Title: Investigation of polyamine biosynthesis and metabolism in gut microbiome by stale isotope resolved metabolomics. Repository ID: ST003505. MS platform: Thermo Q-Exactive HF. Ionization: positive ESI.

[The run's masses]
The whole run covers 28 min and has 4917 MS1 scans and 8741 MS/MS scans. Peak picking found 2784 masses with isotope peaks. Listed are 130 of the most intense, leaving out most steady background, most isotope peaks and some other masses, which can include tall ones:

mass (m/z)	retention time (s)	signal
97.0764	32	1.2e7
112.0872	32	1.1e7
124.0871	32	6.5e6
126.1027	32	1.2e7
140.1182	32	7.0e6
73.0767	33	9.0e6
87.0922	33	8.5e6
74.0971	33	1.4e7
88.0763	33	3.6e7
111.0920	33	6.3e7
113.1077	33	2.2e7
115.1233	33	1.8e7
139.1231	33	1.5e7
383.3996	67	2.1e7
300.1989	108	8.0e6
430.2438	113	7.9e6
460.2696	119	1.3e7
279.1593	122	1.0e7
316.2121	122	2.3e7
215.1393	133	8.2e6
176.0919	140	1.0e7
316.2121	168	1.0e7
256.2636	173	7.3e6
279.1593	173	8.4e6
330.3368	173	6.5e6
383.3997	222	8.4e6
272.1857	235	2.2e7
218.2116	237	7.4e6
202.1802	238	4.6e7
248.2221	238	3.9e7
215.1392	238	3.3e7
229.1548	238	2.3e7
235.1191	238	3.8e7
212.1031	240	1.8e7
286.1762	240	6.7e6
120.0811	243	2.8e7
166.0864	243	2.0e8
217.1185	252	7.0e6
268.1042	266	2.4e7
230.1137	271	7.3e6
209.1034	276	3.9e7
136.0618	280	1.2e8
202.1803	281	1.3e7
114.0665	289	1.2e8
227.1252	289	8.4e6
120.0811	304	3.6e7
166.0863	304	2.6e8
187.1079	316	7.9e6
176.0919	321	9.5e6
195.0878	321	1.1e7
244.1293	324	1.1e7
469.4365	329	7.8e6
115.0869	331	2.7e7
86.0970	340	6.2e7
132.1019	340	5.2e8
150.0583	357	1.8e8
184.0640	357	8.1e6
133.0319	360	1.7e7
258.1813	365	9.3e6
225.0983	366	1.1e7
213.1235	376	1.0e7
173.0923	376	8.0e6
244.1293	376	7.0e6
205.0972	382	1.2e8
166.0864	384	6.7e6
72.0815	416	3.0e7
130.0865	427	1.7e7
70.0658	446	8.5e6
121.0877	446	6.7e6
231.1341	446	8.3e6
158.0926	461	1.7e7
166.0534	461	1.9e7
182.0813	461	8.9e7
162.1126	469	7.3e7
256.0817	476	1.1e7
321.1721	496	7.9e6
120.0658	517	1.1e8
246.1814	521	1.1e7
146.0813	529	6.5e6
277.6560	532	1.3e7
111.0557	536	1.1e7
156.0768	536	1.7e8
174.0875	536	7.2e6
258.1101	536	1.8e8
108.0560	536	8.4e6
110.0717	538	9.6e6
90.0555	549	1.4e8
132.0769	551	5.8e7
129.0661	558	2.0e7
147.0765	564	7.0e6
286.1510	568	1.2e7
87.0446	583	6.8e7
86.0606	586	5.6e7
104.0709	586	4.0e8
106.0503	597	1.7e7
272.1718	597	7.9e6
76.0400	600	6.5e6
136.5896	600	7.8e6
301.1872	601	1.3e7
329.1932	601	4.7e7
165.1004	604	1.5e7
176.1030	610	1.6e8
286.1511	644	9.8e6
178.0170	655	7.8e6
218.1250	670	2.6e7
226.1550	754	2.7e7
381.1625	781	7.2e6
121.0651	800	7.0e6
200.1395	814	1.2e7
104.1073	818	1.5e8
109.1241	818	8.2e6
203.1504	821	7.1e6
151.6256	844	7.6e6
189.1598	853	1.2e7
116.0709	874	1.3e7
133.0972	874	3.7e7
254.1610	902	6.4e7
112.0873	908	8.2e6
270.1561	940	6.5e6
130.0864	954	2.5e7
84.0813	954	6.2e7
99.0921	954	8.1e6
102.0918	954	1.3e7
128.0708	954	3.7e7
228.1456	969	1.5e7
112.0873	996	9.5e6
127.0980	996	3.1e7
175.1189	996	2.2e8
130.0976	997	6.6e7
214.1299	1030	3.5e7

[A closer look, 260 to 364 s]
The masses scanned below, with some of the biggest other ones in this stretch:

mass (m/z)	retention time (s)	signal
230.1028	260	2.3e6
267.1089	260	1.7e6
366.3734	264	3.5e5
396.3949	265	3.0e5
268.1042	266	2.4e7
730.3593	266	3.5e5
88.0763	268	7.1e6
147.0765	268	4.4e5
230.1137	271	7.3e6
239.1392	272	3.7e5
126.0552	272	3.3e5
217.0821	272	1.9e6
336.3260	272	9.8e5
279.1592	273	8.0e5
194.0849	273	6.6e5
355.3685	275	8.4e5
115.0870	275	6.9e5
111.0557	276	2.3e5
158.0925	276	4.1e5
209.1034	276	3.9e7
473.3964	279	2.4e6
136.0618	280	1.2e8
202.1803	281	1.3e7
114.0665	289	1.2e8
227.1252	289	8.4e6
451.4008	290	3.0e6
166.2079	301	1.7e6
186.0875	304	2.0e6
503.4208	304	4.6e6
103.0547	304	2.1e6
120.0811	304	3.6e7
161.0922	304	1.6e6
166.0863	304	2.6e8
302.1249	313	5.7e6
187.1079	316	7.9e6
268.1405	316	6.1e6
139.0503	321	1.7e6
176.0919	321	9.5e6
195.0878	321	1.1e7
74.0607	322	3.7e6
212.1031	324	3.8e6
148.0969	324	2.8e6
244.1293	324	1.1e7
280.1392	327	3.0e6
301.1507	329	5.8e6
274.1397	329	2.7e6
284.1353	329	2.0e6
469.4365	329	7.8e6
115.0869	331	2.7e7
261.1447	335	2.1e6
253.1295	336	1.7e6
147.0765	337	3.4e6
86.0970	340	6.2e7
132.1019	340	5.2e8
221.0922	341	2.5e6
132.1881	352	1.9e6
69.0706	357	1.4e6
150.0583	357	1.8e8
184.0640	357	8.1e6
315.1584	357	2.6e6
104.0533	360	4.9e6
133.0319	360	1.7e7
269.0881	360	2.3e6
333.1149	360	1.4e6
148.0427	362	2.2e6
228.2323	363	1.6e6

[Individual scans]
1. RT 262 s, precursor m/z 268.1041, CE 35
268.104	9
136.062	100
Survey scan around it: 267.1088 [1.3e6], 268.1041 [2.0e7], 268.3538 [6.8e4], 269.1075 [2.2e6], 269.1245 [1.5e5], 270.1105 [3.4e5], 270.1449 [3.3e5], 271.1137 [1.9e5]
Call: Composition C10H14N5O4+; not identified further. Estimated probability 0.93.
Structure candidates for C10H13N5O4 [M+H]+, most likely first: 2-(hydroxymethyl)-5-(2-imino-1H-purin-9-yl)oxolane-3,4-diol, N=c1nc2c(c[nH]1)ncn2C1OC(CO)C(O)C1O: 0.14 | Adenosine, Nc1ncnc2c1ncn2C1OC(CO)C(O)C1O: 0.08 | 2-(6-aminopurin-9-yl)-5-methoxyoxolane-3,4-diol, COC1OC(n2cnc3c(N)ncnc32)C(O)C1O: 0.06 | none of these: 0.72
Fragment ions: 136.062 C5H6N5+ (C5H8O4 lost) | 268.104 C10H14N5O4+ precursor

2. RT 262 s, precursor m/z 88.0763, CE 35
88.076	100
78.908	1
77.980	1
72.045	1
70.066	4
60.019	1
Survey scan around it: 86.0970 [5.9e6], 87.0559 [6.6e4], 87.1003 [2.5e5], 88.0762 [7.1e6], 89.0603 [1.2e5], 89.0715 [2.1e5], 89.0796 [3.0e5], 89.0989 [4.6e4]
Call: Mass differences fit H2O to 70.066. By mass alone: 72.045 C3H6NO+, 70.066 C4H8N+.

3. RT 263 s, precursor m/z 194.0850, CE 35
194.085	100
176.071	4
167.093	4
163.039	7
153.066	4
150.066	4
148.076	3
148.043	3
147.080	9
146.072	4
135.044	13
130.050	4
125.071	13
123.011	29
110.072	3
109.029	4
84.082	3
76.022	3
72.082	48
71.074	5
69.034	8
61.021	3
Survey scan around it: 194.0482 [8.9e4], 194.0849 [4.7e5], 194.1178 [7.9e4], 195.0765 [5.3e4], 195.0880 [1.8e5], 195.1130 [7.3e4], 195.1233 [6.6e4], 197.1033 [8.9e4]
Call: By mass alone: 84.082 C5H10N+, 72.082 C4H10N+.

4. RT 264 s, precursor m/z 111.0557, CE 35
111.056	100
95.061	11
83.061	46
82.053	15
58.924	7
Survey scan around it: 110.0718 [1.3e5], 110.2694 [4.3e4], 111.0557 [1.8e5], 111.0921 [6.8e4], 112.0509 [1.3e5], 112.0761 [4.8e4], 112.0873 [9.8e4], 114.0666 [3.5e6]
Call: Ion C5H7N2O+, likely [M+H]+ of C5H6N2O; structure open. This scan alone may not settle the call. Estimated probability 0.80.
Structure candidates for C5H6N2O [M+H]+, most likely first: 1-Acetylimidazole, CC(=O)n1ccnc1: 0.24 | Imidazole-4-acetaldehyde, O=CCc1c[nH]cn1: 0.05 | none of these: 0.71
Fragment ions: 83.061 C4H7N2+ (CO lost) | 111.056 C5H7N2O+ precursor

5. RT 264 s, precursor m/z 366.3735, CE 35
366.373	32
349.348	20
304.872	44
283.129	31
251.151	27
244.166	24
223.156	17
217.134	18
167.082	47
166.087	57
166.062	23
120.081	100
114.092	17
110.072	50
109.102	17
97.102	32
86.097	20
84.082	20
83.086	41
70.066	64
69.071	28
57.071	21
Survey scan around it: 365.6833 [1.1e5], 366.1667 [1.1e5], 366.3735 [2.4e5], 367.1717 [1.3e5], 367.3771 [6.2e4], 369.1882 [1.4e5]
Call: Composition C24H48NO+; not identified further. This scan alone may not settle the call. The spectrum may be mixed.

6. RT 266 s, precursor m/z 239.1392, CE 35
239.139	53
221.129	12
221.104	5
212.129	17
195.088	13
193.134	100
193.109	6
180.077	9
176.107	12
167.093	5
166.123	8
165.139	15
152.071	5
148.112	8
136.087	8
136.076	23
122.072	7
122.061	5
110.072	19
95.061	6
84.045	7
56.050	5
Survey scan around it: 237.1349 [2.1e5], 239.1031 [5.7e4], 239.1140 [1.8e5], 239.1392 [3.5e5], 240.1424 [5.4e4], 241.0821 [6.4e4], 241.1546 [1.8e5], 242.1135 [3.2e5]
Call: Likely NCCCNC(Cc1ccc(O)cc1)C(=O)O or a close isomer (C12H18N2O3, [M+H]+). Estimated probability 0.85.
Structure candidates for C12H18N2O3 [M+H]+, most likely first: NCCCNC(Cc1ccc(O)cc1)C(=O)O: 0.49 | none of these: 0.51
Fragment ions: 56.050 C3H6N+ (C9H13NO3 lost) | 84.045 C4H6NO+ (C8H13NO2 lost) | 95.061 C5H7N2+ (C7H12O3 lost) | 122.061 C7H8NO+ (C5H11NO2 lost) | 136.076 C8H10NO+ (C4H9NO2 lost) | 148.112 C10H14N+ (C2H5NO3 lost) | 152.071 C8H10NO2+ (C4H9NO lost) | 165.139 C10H17N2+ (C2H2O3 lost) | 166.123 C10H16NO+ (C2H3NO2 lost) | 176.107 C11H14NO+ (CH5NO2 lost) | 193.134 C11H17N2O+ (CH2O2 lost) | 212.129 C11H18NO3+ (HCN lost) | 221.129 C12H17N2O2+ (H2O lost) | 239.139 C12H19N2O3+ precursor

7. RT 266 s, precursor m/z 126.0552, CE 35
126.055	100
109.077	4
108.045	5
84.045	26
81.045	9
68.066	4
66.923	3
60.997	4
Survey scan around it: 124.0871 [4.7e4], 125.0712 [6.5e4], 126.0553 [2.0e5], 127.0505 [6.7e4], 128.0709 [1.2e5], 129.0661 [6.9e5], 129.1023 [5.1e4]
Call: Ion C6H8NO2+, likely [M+H]+ of C6H7NO2; structure open. Estimated probability 0.82.
Fragment ions: 84.045 C4H6NO+ (C2H2O lost) | 108.045 C6H6NO+ (H2O lost) | 126.055 C6H8NO2+ precursor

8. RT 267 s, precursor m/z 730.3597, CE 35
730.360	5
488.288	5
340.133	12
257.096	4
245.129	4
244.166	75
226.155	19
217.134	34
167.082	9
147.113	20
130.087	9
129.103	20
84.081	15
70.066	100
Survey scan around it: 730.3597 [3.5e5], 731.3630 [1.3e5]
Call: Ion C35H52N7O8S+, likely [M+H]+ of C35H51N7O8S; structure open. Estimated probability 0.99. Likely class: Carboxylic acids and derivatives.
Fragment ions: 70.066 C4H8N+ | 84.081 C5H10N+ | 129.103 C6H13N2O+ | 130.087 C6H12NO2+ | 147.113 C6H15N2O2+ | 167.082 C8H11N2O2+ | 217.134 C13H17N2O+ | 226.155 C11H20N3O2+ | 244.166 C11H22N3O3+ | 245.129 C14H17N2O2+ | 257.096 C11H17N2O3S+ | 730.360 C35H52N7O8S+ precursor

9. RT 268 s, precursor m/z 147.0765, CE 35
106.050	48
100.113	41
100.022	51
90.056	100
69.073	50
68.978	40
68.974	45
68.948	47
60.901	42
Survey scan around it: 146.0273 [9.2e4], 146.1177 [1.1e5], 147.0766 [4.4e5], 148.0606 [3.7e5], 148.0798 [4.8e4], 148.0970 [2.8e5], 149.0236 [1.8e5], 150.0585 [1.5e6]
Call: Ion formula probably C5H11N2O3+.

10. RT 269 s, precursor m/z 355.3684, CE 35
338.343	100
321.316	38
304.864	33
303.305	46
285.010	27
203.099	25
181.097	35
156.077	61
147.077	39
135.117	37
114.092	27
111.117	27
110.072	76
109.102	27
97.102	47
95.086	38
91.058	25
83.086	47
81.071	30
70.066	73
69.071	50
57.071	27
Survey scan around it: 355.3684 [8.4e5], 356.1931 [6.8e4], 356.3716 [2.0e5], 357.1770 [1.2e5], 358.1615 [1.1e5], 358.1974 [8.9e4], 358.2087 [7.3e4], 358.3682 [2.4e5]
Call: A weak lead: FA 22:1 amide, C22H43NO, [M+NH4]+. This ion alone may not settle the call. Estimated probability 0.57.
Fragment ions: 57.071 C4H9+ | 69.071 C5H9+ | 70.066 C4H8N+ | 81.071 C6H9+ | 83.086 C6H11+ | 95.086 C7H11+ | 97.102 C7H13+ | 109.102 C8H13+ | 111.117 C8H15+ | 114.092 C6H12NO+ | 135.117 C10H15+ | 338.343 C22H44NO+ (NH3 lost)

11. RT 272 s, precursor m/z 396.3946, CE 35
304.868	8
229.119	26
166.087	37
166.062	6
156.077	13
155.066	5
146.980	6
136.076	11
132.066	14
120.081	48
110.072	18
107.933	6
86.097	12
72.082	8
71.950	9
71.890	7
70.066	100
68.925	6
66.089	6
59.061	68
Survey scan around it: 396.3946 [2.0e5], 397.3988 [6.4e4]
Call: By mass alone: 156.077 C6H10N3O2+, 136.076 C8H10NO+, 132.066 C5H10NO3+, 120.081 C8H10N+, 110.072 C5H8N3+, 86.097 C5H12N+, 72.082 C4H10N+, 70.066 C4H8N+.

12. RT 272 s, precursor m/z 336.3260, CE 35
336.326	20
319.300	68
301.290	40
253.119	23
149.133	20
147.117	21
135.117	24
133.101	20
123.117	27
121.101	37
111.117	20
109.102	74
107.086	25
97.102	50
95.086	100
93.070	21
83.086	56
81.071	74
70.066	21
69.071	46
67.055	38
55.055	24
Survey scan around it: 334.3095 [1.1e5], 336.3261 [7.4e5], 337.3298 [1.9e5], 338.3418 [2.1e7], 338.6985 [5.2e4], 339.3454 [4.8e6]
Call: Ion C22H42NO+, likely [M+H]+ of C22H41NO; structure open. Estimated probability 0.92.
Fragment ions: 55.055 C4H7+ | 67.055 C5H7+ | 69.071 C5H9+ | 70.066 C4H8N+ | 81.071 C6H9+ | 83.086 C6H11+ | 93.070 C7H9+ | 95.086 C7H11+ | 97.102 C7H13+ | 107.086 C8H11+ | 109.102 C8H13+ | 111.117 C8H15+ | 121.101 C9H13+ | 123.117 C9H15+ | 133.101 C10H13+ | 135.117 C10H15+ | 147.117 C11H15+ | 149.133 C11H17+ (C11H25NO lost) | 301.290 C22H37+ (H2O + NH3 lost) | 319.300 C22H39O+ (NH3 lost) | 336.326 C22H42NO+ precursor

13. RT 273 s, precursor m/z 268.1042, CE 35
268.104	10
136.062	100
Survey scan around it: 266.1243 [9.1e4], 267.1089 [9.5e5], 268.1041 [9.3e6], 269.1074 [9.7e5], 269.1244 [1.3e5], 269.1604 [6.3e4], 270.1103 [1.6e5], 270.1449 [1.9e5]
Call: [M+H]+ of C10H13N5O4; a weak lead is Adenosine, Nc1ncnc2c1ncn2C1OC(CO)C(O)C1O or something close to it. Estimated probability 0.52.
Structure candidates for C10H13N5O4 [M+H]+, most likely first: Adenosine, Nc1ncnc2c1ncn2C1OC(CO)C(O)C1O: 0.36 | 2-(6-aminopurin-9-yl)-5-methoxyoxolane-3,4-diol, COC1OC(n2cnc3c(N)ncnc32)C(O)C1O: 0.06 | 2-(hydroxymethyl)-5-(2-imino-1H-purin-9-yl)oxolane-3,4-diol, N=c1nc2c(c[nH]1)ncn2C1OC(CO)C(O)C1O: 0.04 | none of these: 0.54
Fragment ions: 136.062 C5H6N5+ (C5H8O4 lost) | 268.104 C10H14N5O4+ precursor

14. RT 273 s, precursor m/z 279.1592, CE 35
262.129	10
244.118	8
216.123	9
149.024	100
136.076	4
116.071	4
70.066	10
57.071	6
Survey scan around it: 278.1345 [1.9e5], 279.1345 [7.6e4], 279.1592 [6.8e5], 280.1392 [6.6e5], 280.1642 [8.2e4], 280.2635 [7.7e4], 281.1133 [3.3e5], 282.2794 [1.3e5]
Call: Ion C16H23O4+, likely [M+H]+ of C16H22O4; structure open. Estimated probability 0.86. Likely class: Benzene and substituted derivatives.
Structure candidates for C16H22O4 [M+H]+, most likely first: Dibutyl phthalate, CCCCOC(=O)c1ccccc1C(=O)OCCCC: 0.26 | Diisobutyl phthalate, CC(C)COC(=O)c1ccccc1C(=O)OCC(C)C: 0.12 | Octyl hydrogen phthalate, CCCCCCCCOC(=O)c1ccccc1C(=O)O: 0.07 | none of these: 0.55
Fragment ions: 57.071 C4H9+ | 149.024 C8H5O3+ (C8H18O lost)

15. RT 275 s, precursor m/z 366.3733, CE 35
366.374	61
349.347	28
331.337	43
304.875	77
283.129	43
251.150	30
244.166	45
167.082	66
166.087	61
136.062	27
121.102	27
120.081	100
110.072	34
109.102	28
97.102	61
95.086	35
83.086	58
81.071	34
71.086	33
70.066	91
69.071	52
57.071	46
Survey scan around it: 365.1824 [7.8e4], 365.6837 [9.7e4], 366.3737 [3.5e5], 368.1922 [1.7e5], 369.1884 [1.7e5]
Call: Composition C24H48NO+; not identified further. Estimated probability 0.95. Likely class: Fatty Acyls.
Fragment ions: 57.071 C4H9+ | 69.071 C5H9+ | 70.066 C4H8N+ | 71.086 C5H11+ | 81.071 C6H9+ | 83.086 C6H11+ | 95.086 C7H11+ | 97.102 C7H13+ | 109.102 C8H13+ | 121.102 C9H13+ | 331.337 C24H43+ (H2O + NH3 lost) | 349.347 C24H45O+ (NH3 lost) | 366.374 C24H48NO+ precursor

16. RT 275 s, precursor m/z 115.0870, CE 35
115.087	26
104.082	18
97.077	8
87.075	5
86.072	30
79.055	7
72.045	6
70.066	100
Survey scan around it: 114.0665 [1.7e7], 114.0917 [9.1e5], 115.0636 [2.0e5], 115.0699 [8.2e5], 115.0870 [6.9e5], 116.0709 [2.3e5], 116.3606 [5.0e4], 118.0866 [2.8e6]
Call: Composition C5H11N2O+; not identified further. Possibly formed in the source. Estimated probability 0.95.
Fragment ions: 70.066 C4H8N+ (CH3NO lost) | 72.045 C3H6NO+ (C2H5N lost) | 97.077 C5H9N2+ (H2O lost) | 115.087 C5H11N2O+ precursor

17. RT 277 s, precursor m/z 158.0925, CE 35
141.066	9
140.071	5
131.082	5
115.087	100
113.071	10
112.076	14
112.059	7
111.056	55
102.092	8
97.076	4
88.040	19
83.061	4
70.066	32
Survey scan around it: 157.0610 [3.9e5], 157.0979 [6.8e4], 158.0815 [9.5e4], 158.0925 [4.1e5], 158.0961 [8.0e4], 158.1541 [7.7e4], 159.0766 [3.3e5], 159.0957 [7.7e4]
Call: Composition C6H12N3O2+; not identified further. Estimated probability 1.00.
Fragment ions: 70.066 C4H8N+ (C2H4N2O2 lost) | 83.061 C4H7N2+ (C2H5NO2 lost) | 88.040 C3H6NO2+ (C3H6N2 lost) | 97.076 C5H9N2+ (CH3NO2 lost) | 102.092 C5H12NO+ (CN2O lost) | 111.056 C5H7N2O+ (CH5NO lost) | 113.071 C5H9N2O+ (CH3NO lost) | 115.087 C5H11N2O+ (HNCO lost) | 131.082 C5H11N2O2+ (HCN lost) | 141.066 C6H9N2O2+ (NH3 lost)

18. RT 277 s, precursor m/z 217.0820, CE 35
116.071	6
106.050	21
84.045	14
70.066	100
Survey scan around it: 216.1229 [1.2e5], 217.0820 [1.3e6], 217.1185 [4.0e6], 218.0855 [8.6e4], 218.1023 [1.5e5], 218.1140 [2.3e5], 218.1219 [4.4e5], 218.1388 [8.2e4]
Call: Composition C8H13N2O5+; not identified further. Estimated probability 1.00. Likely class: Carboxylic acids and derivatives.
Structure candidates for C8H12N2O5 [M+H]+, most likely first: O=C1CCC(C(=O)NC(CO)C(=O)O)N1: 0.41 | none of these: 0.59
Fragment ions: 70.066 C4H8N+ (C4H5NO5 lost) | 84.045 C4H6NO+ (C4H7NO4 lost) | 106.050 C3H8NO3+ (C5H5NO2 lost) | 116.071 C5H10NO2+ (C3H3NO3 lost)

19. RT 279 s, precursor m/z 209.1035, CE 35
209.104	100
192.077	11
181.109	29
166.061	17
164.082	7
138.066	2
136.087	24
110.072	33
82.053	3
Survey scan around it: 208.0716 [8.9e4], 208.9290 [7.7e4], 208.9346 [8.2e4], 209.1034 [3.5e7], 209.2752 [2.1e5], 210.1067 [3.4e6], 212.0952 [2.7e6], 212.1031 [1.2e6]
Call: Composition C9H13N4O2+; not identified further. Estimated probability 1.00. Likely class: Carboxylic acids and derivatives.
Fragment ions: 110.072 C5H8N3+ (C4H5NO2 lost) | 136.087 C7H10N3+ (C2H3NO2 lost) | 138.066 C6H8N3O+ (C3H5NO lost) | 164.082 C8H10N3O+ (CH3NO lost) | 166.061 C7H8N3O2+ (C2H5N lost) | 181.109 C8H13N4O+ (CO lost) | 192.077 C9H10N3O2+ (NH3 lost) | 209.104 C9H13N4O2+ precursor

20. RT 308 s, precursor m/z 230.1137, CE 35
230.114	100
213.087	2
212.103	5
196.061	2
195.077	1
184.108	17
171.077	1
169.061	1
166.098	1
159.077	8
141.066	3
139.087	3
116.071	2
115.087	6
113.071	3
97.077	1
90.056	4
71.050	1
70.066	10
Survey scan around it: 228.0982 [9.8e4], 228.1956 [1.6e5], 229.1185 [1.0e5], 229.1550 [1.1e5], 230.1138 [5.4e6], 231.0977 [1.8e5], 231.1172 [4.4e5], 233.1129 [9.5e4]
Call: Composition C9H16N3O4+; not identified further. Estimated probability 0.99.
Fragment ions: 70.066 C4H8N+ (C5H8N2O4 lost) | 71.050 C4H7O+ (C5H9N3O3 lost) | 90.056 C3H8NO2+ (C6H8N2O2 lost) | 97.077 C5H9N2+ (C4H7NO4 lost) | 113.071 C5H9N2O+ (C4H7NO3 lost) | 115.087 C5H11N2O+ (C4H5NO3 lost) | 116.071 C5H10NO2+ (C4H6N2O2 lost) | 139.087 C7H11N2O+ (C2H5NO3 lost) | 141.066 C6H9N2O2+ (C3H7NO2 lost) | 159.077 C6H11N2O3+ (C3H5NO lost) | 166.098 C8H12N3O+ (CH2O2 + H2O lost) | 169.061 C7H9N2O3+ (C2H7NO lost) | 171.077 C7H11N2O3+ (C2H5NO lost) | 184.108 C8H14N3O2+ (CH2O2 lost) | 195.077 C9H11N2O3+ (H2O + NH3 lost) | 212.103 C9H14N3O3+ (H2O lost) | 213.087 C9H13N2O4+ (NH3 lost) | 230.114 C9H16N3O4+ precursor

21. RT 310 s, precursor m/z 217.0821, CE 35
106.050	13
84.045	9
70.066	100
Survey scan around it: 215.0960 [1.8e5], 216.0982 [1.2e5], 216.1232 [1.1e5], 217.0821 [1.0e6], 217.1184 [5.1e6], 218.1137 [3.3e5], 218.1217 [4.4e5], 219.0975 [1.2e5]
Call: Composition C8H13N2O5+; not identified further. Estimated probability 1.00. Likely class: Carboxylic acids and derivatives.
Structure candidates for C8H12N2O5 [M+H]+, most likely first: O=C1CCC(C(=O)NC(CO)C(=O)O)N1: 0.41 | none of these: 0.59
Fragment ions: 70.066 C4H8N+ (C4H5NO5 lost) | 84.045 C4H6NO+ (C4H7NO4 lost) | 106.050 C3H8NO3+ (C5H5NO2 lost)

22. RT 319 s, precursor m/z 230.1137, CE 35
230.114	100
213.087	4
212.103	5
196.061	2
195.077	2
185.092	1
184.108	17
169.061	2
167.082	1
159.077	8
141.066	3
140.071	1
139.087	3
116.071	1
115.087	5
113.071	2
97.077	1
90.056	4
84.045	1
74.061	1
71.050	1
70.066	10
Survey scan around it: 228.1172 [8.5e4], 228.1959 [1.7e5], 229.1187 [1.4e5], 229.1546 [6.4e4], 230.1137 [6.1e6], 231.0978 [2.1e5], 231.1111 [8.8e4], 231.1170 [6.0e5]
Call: Composition C9H16N3O4+; not identified further. Estimated probability 0.99.
Fragment ions: 70.066 C4H8N+ (C5H8N2O4 lost) | 71.050 C4H7O+ (C5H9N3O3 lost) | 74.061 C3H8NO+ (C6H8N2O3 lost) | 84.045 C4H6NO+ (C5H10N2O3 lost) | 90.056 C3H8NO2+ (C6H8N2O2 lost) | 97.077 C5H9N2+ (C4H7NO4 lost) | 113.071 C5H9N2O+ (C4H7NO3 lost) | 115.087 C5H11N2O+ (C4H5NO3 lost) | 116.071 C5H10NO2+ (C4H6N2O2 lost) | 139.087 C7H11N2O+ (C2H5NO3 lost) | 140.071 C7H10NO2+ (C2H6N2O2 lost) | 141.066 C6H9N2O2+ (C3H7NO2 lost) | 159.077 C6H11N2O3+ (C3H5NO lost) | 167.082 C8H11N2O2+ (CH5NO2 lost) | 169.061 C7H9N2O3+ (C2H7NO lost) | 184.108 C8H14N3O2+ (CH2O2 lost) | 185.092 C8H13N2O3+ (CH3NO lost) | 195.077 C9H11N2O3+ (H2O + NH3 lost) | 212.103 C9H14N3O3+ (H2O lost) | 213.087 C9H13N2O4+ (NH3 lost) | 230.114 C9H16N3O4+ precursor

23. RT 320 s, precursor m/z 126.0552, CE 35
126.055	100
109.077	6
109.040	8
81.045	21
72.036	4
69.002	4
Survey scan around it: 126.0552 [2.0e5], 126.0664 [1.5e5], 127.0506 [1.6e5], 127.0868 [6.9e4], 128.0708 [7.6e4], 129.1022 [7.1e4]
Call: By mass alone: 81.045 C4H5N2+.

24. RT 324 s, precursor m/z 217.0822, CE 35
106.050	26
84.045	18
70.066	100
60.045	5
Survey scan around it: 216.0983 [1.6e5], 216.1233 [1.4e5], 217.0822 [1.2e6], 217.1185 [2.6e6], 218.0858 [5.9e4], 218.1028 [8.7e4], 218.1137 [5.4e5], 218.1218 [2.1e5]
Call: Composition C8H13N2O5+; not identified further. Estimated probability 1.00. Likely class: Carboxylic acids and derivatives.
Structure candidates for C8H12N2O5 [M+H]+, most likely first: O=C1CCC(C(=O)NC(CO)C(=O)O)N1: 0.41 | none of these: 0.59
Fragment ions: 60.045 C2H6NO+ (C6H7NO4 lost) | 70.066 C4H8N+ (C4H5NO5 lost) | 84.045 C4H6NO+ (C4H7NO4 lost) | 106.050 C3H8NO3+ (C5H5NO2 lost)

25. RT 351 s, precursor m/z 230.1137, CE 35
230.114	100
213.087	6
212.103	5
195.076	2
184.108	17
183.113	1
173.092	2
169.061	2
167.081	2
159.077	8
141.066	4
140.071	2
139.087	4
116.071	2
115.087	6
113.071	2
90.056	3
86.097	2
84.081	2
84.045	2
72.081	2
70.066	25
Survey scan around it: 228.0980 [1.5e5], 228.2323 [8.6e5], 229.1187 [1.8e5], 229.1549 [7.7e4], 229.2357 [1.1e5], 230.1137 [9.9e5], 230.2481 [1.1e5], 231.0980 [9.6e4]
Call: Composition C9H16N3O4+; not identified further. Estimated probability 0.99.
Fragment ions: 70.066 C4H8N+ (C5H8N2O4 lost) | 72.081 C4H10N+ (C5H6N2O4 lost) | 84.045 C4H6NO+ (C5H10N2O3 lost) | 84.081 C5H10N+ (C4H6N2O4 lost) | 86.097 C5H12N+ (C4H4N2O4 lost) | 90.056 C3H8NO2+ (C6H8N2O2 lost) | 113.071 C5H9N2O+ (C4H7NO3 lost) | 115.087 C5H11N2O+ (C4H5NO3 lost) | 116.071 C5H10NO2+ (C4H6N2O2 lost) | 139.087 C7H11N2O+ (C2H5NO3 lost) | 140.071 C7H10NO2+ (C2H6N2O2 lost) | 141.066 C6H9N2O2+ (C3H7NO2 lost) | 159.077 C6H11N2O3+ (C3H5NO lost) | 167.081 C8H11N2O2+ (CH5NO2 lost) | 169.061 C7H9N2O3+ (C2H7NO lost) | 173.092 C7H13N2O3+ (C2H3NO lost) | 184.108 C8H14N3O2+ (CH2O2 lost) | 195.076 C9H11N2O3+ (H2O + NH3 lost) | 212.103 C9H14N3O3+ (H2O lost) | 213.087 C9H13N2O4+ (NH3 lost) | 230.114 C9H16N3O4+ precursor

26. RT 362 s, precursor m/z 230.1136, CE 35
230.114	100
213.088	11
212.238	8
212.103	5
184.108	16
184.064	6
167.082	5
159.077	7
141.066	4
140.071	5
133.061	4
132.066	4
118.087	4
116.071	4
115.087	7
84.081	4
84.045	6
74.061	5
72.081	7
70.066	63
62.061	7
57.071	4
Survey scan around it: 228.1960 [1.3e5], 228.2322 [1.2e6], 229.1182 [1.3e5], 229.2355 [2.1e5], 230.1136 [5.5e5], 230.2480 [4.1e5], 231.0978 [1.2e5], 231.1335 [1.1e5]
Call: Ion C9H16N3O4+, likely [M+H]+ of C9H15N3O4; structure open. Estimated probability 0.92.
Structure candidates for C9H15N3O4 [M+H]+, most likely first: prolylasparagine, NC(=O)CC(NC(=O)C1CCCN1)C(=O)O: 0.18 | none of these: 0.82
Fragment ions: 57.071 C4H9+ (C5H7N3O4 lost) | 62.061 C2H8NO+ (C7H8N2O3 lost) | 70.066 C4H8N+ (C5H8N2O4 lost) | 72.081 C4H10N+ (C5H6N2O4 lost) | 74.061 C3H8NO+ (C6H8N2O3 lost) | 84.045 C4H6NO+ (C5H10N2O3 lost) | 84.081 C5H10N+ (C4H6N2O4 lost) | 115.087 C5H11N2O+ (C4H5NO3 lost) | 116.071 C5H10NO2+ (C4H6N2O2 lost) | 118.087 C5H12NO2+ (C4H4N2O2 lost) | 132.066 C5H10NO3+ (C4H6N2O lost) | 133.061 C4H9N2O3+ (C5H7NO lost) | 140.071 C7H10NO2+ (C2H6N2O2 lost) | 141.066 C6H9N2O2+ (C3H7NO2 lost) | 159.077 C6H11N2O3+ (C3H5NO lost) | 167.082 C8H11N2O2+ (CH5NO2 lost) | 184.108 C8H14N3O2+ (CH2O2 lost) | 212.103 C9H14N3O3+ (H2O lost) | 213.088 C9H13N2O4+ (NH3 lost) | 230.114 C9H16N3O4+ precursor

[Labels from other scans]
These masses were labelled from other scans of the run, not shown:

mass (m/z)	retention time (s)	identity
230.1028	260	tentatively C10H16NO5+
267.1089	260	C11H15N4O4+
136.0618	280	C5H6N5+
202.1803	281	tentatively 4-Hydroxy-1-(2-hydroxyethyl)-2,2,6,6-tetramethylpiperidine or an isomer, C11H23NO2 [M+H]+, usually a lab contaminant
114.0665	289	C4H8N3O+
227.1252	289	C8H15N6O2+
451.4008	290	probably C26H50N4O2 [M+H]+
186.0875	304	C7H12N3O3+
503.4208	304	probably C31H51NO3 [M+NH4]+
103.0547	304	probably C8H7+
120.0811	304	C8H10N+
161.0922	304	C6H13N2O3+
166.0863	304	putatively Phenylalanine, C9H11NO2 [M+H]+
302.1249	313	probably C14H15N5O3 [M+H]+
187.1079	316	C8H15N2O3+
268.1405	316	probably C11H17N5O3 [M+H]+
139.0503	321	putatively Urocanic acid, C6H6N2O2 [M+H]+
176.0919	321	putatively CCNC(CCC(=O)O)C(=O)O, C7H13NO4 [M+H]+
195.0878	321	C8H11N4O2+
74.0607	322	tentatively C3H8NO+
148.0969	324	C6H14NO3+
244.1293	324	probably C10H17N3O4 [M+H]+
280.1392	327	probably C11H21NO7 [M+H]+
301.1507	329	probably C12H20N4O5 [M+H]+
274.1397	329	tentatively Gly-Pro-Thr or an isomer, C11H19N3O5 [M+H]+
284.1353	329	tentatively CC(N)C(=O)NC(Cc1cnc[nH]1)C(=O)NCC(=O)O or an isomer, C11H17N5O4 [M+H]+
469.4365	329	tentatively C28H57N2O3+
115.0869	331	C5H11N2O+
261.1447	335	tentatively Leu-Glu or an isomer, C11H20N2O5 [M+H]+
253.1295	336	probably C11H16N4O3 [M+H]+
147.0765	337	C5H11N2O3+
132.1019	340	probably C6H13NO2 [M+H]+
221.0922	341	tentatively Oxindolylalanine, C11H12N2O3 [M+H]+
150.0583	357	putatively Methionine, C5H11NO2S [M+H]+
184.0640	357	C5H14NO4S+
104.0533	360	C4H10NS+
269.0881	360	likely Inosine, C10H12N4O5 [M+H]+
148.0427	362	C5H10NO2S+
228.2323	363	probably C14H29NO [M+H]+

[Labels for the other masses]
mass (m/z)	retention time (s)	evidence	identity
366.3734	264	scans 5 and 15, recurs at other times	probably C24H48NO+ (the spectrum may be mixed) (perhaps background, or a peak's tail)
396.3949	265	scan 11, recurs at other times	unknown (perhaps background, or a peak's tail)
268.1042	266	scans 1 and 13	tentatively Adenosine or an isomer, C10H13N5O4 [M+H]+
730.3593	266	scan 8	probably C35H51N7O8S [M+H]+
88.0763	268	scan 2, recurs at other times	unknown (perhaps background, or a peak's tail)
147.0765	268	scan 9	tentatively C5H11N2O3+
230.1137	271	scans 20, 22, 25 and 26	probably C9H15N3O4 [M+H]+
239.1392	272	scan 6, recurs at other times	likely NCCCNC(Cc1ccc(O)cc1)C(=O)O or an isomer, C12H18N2O3 [M+H]+ (perhaps background, or a peak's tail)
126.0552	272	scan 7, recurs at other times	probably C6H7NO2 [M+H]+ (perhaps background, or a peak's tail)
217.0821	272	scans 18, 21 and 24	C8H13N2O5+
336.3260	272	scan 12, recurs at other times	probably C22H41NO [M+H]+ (perhaps background, or a peak's tail)
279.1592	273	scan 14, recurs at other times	probably C16H22O4 [M+H]+ (perhaps background, or a peak's tail)
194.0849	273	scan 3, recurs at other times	unknown (perhaps background, or a peak's tail)
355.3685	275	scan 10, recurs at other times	tentatively FA 22:1 amide, C22H43NO [M+NH4]+, usually a lab contaminant (perhaps background, or a peak's tail)
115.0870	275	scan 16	probably C5H11N2O+
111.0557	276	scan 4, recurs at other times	probably C5H6N2O [M+H]+ (perhaps background, or a peak's tail)
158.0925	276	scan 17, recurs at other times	C6H12N3O2+ (perhaps background, or a peak's tail)
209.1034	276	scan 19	C9H13N4O2+
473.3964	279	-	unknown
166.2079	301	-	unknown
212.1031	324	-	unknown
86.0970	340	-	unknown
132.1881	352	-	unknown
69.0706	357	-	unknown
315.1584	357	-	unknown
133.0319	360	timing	probably [M+H-NH3]+ of the molecule that gives 150.0583 (putatively Methionine)
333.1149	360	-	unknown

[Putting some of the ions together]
- At 357 s, 2 masses probably come from one molecule, putatively Methionine (C5H11NO2S): 150.0583 [M+H]+ and 133.0319 [M+H-NH3]+.